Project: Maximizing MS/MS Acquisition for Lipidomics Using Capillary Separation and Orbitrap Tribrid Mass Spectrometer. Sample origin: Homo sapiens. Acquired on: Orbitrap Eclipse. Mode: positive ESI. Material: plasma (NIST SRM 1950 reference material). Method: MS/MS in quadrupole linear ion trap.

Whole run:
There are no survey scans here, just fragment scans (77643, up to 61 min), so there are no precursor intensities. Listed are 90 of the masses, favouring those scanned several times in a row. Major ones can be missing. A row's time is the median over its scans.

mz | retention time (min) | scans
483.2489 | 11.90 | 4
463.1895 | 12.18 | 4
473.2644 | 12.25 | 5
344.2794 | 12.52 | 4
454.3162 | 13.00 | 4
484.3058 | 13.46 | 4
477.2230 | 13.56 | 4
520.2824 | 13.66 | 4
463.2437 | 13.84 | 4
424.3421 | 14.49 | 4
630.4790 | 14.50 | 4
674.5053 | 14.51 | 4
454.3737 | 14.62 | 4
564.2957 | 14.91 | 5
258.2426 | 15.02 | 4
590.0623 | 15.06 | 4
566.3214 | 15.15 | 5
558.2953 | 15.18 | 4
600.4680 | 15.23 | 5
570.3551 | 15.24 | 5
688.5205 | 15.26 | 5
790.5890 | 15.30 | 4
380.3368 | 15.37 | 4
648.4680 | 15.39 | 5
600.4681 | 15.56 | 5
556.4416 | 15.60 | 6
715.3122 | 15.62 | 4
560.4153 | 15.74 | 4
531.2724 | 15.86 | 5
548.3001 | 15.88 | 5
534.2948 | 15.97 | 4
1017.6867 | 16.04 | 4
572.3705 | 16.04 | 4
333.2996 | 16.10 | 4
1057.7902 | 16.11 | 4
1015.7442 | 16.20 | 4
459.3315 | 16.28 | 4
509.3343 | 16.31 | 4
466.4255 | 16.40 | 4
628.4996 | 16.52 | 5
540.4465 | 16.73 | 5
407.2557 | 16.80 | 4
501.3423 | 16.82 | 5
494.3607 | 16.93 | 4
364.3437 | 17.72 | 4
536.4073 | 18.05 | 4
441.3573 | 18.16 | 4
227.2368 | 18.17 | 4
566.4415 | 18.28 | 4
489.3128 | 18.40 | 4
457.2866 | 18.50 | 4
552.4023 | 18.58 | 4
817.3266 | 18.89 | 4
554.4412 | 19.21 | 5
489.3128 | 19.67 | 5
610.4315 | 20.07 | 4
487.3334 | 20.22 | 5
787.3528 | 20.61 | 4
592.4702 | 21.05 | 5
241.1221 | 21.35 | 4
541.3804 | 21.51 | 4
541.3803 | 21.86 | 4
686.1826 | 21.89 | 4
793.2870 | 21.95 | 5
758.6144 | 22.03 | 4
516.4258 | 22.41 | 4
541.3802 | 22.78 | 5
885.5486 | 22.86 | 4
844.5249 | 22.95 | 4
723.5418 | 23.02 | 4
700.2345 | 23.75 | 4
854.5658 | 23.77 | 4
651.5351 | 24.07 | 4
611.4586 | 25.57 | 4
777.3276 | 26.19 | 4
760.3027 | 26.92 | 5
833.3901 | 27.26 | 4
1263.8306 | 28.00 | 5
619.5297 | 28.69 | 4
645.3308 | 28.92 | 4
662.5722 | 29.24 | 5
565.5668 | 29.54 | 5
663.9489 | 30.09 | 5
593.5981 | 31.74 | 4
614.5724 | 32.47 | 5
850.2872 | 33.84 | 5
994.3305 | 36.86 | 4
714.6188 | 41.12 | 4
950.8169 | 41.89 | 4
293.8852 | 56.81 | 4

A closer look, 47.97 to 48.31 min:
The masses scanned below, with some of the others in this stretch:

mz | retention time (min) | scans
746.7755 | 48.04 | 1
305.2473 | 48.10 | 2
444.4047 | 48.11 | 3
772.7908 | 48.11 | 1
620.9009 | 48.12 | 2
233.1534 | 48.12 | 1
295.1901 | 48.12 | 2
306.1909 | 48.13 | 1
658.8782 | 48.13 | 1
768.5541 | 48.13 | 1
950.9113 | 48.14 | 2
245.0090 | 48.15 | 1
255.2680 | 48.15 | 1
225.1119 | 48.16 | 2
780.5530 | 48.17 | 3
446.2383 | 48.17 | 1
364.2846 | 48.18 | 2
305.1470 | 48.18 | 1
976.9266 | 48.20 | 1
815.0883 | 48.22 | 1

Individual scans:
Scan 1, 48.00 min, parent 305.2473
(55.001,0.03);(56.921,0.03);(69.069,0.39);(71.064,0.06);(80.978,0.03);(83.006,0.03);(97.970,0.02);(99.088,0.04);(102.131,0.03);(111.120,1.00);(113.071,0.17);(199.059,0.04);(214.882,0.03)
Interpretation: Tentative composition C20H33O2+. Some main peaks are unassigned, so the spectrum may be mixed.

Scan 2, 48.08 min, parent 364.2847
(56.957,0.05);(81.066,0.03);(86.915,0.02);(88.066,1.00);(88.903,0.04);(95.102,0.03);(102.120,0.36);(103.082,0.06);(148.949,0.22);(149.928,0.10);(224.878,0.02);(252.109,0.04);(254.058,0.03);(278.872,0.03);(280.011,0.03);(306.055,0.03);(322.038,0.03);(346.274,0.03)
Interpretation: Tentative composition C22H38NO3+. Some main peaks are unassigned, so the spectrum may be mixed.

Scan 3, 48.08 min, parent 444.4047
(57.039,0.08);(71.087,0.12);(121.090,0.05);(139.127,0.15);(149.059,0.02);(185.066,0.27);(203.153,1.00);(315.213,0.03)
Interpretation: Ion formula C26H54NO4+; adduct and structure open. This scan alone may not settle the call.

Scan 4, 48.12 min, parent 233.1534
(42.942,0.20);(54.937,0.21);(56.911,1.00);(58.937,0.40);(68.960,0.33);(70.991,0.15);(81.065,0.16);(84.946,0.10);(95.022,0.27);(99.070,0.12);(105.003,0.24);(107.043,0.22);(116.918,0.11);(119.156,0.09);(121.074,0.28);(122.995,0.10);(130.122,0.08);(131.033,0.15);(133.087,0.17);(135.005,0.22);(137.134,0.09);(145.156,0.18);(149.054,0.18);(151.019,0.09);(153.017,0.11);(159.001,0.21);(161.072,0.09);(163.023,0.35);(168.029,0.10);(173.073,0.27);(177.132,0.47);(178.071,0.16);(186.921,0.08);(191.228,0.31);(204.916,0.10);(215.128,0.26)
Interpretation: No confident formula. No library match.

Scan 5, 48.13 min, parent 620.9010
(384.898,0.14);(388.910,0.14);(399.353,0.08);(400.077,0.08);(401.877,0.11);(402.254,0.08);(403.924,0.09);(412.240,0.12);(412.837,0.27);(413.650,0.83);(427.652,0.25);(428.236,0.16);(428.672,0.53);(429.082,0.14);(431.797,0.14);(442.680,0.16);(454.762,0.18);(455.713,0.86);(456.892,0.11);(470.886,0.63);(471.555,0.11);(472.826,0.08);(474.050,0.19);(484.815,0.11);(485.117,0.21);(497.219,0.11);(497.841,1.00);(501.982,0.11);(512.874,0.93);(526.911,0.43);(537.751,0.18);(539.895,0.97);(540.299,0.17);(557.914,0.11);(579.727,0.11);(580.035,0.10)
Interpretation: Reads as inorganic or metal-containing ion. (p = 0.65)

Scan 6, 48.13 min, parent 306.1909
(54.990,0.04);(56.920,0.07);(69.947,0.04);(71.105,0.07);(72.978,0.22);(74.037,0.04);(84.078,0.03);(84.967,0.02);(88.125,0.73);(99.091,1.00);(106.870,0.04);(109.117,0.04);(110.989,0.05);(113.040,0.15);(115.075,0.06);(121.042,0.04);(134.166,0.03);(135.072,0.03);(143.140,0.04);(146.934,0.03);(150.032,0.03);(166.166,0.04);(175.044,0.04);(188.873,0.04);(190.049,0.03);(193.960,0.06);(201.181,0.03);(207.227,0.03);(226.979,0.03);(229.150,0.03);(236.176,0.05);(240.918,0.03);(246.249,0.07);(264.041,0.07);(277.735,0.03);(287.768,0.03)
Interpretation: No confident formula. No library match.

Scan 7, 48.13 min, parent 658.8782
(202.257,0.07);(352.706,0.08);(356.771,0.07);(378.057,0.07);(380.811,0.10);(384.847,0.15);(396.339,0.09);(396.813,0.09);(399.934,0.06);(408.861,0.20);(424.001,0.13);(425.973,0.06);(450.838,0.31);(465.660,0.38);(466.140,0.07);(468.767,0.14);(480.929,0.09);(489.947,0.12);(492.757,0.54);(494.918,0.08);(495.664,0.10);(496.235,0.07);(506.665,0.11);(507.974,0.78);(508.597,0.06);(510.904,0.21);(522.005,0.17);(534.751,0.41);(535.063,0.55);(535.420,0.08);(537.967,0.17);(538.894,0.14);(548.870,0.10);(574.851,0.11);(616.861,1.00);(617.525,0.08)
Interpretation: Reads as inorganic or metal-containing ion. (p = 0.65)

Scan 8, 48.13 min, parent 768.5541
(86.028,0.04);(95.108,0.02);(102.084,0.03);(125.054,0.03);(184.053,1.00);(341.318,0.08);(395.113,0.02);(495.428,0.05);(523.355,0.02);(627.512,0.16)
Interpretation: Tentative composition C43H79NO8P+.

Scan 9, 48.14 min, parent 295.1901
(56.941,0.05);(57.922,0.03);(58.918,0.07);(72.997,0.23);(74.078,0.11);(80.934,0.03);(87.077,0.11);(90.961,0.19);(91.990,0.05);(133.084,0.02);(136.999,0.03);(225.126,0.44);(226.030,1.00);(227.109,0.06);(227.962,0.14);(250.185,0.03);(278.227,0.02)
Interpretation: Reads as siloxane background ion. This scan alone may not settle the call. (p = 0.93)

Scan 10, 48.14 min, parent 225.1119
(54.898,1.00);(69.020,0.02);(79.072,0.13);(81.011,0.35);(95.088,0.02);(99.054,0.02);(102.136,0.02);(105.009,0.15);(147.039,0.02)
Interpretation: Ion formula C12H17O4+; adduct and structure open. This scan alone may not settle the call. Some main peaks are unassigned, so the spectrum may be mixed.

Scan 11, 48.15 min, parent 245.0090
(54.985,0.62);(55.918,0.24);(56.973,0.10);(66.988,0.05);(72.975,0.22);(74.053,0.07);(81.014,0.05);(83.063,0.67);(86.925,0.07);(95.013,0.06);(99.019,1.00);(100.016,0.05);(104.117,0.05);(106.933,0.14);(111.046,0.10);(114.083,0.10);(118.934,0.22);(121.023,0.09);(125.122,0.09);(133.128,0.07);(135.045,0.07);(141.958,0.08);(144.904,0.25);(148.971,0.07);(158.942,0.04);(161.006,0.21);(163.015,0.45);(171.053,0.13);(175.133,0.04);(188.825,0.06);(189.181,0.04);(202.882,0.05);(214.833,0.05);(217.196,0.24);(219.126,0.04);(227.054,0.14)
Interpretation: No confident formula. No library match.

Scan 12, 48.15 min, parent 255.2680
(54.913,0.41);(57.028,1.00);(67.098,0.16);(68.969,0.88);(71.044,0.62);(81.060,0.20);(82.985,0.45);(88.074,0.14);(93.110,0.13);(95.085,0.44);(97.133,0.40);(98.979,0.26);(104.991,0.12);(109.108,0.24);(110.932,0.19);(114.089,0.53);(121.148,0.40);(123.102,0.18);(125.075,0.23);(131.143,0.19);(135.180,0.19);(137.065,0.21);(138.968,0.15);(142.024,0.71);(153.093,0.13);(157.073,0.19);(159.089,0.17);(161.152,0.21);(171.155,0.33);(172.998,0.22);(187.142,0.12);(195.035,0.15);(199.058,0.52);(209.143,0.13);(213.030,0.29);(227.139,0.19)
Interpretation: No confident formula. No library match.

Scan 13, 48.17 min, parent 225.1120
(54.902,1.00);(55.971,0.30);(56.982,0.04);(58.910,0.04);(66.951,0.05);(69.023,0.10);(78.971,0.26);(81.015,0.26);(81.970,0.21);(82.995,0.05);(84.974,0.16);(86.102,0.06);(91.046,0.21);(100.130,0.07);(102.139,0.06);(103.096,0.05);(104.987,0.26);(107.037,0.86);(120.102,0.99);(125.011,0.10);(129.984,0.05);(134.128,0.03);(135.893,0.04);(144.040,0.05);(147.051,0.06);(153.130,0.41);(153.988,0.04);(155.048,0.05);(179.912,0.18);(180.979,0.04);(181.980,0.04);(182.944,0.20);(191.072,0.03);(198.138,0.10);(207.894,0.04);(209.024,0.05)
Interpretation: Ion formula C12H17O4+; adduct and structure open. This scan alone may not settle the call. Some main peaks are unassigned, so the spectrum may be mixed.

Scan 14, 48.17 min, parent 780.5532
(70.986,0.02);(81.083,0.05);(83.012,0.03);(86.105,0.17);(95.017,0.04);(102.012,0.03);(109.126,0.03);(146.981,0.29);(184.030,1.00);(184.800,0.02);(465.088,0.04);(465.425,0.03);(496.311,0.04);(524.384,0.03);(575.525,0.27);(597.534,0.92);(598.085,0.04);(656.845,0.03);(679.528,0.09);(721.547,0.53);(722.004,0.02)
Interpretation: Tentatively the lipid PC 36:5 (C44H79NO8P, [M]+). (p = 0.57).
Fragment ions: m/z 597.534 C37H74O3P+ loss of C7H5NO5; m/z 679.528 C44H71O5+

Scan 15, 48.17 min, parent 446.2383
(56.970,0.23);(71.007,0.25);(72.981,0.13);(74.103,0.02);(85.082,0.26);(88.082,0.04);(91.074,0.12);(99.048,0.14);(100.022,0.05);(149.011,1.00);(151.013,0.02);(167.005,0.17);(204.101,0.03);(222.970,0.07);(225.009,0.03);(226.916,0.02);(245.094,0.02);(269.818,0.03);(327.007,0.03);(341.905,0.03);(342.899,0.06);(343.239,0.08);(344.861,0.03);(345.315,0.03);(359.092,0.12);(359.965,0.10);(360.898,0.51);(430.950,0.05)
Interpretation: Tentative composition C21H36NO9+. Some main peaks are unassigned, so the spectrum may be mixed.

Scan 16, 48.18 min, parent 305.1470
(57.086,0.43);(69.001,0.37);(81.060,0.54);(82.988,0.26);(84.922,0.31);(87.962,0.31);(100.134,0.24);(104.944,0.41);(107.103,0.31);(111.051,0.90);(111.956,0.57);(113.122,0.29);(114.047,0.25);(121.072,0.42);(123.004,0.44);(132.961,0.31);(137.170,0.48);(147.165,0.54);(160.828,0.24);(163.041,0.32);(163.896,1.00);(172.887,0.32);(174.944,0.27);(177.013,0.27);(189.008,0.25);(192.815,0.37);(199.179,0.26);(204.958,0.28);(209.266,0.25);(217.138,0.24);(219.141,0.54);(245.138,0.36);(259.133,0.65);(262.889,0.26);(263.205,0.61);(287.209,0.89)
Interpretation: Tentative composition C14H22N2NaO4+. Another ion of the same compound would help confirm this. Some main peaks are unassigned, so the spectrum may be mixed.

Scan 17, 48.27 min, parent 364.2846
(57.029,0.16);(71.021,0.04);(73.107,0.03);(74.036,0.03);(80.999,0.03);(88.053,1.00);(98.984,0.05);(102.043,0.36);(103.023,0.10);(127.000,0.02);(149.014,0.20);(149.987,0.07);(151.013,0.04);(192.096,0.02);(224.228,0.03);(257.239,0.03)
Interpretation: Tentative composition C22H38NO3+.

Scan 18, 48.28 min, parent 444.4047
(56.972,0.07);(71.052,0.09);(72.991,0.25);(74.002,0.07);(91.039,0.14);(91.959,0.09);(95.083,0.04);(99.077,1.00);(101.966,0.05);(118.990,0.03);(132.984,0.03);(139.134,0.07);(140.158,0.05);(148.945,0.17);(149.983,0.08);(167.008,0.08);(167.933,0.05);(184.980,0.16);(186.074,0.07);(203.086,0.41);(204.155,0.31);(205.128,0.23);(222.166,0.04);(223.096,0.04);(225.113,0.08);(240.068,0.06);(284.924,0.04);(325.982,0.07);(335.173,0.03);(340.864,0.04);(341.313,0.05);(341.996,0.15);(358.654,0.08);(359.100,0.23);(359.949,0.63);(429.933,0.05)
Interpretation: Tentative composition C26H54NO4+. Some main peaks are unassigned, so the spectrum may be mixed.

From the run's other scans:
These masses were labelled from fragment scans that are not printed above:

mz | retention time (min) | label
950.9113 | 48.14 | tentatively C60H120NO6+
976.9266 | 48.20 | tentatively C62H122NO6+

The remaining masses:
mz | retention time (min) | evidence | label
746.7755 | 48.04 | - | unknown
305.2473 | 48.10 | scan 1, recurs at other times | tentatively C20H33O2+ (the spectrum may be mixed) (perhaps background, or a peak's tail)
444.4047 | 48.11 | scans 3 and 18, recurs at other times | probably C26H54NO4+ (perhaps background, or a peak's tail)
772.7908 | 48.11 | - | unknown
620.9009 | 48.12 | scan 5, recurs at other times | probably an inorganic or metal-containing ion (perhaps background, or a peak's tail)
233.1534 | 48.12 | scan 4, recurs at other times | unknown (perhaps background, or a peak's tail)
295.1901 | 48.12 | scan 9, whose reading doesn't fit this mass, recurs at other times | unknown (perhaps background, or a peak's tail)
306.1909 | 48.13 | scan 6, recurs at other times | unknown (perhaps background, or a peak's tail)
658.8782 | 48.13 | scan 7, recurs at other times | probably an inorganic or metal-containing ion (perhaps background, or a peak's tail)
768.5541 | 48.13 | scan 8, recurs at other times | tentatively C43H79NO8P+ (perhaps background, or a peak's tail)
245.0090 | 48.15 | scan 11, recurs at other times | unknown (perhaps background, or a peak's tail)
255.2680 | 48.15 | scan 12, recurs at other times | unknown (perhaps background, or a peak's tail)
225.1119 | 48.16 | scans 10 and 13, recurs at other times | probably C12H17O4+ (the spectrum may be mixed) (perhaps background, or a peak's tail)
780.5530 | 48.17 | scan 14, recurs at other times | tentatively PC 36:5, C44H79NO8P [M]+ (perhaps background, or a peak's tail)
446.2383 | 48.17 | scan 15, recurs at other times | tentatively C21H36NO9+ (the spectrum may be mixed) (perhaps background, or a peak's tail)
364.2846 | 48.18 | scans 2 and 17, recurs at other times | tentatively C22H38NO3+ (the spectrum may be mixed) (perhaps background, or a peak's tail)
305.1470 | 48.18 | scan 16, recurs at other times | tentatively C14H22N2NaO4+ (the spectrum may be mixed) (perhaps background, or a peak's tail)
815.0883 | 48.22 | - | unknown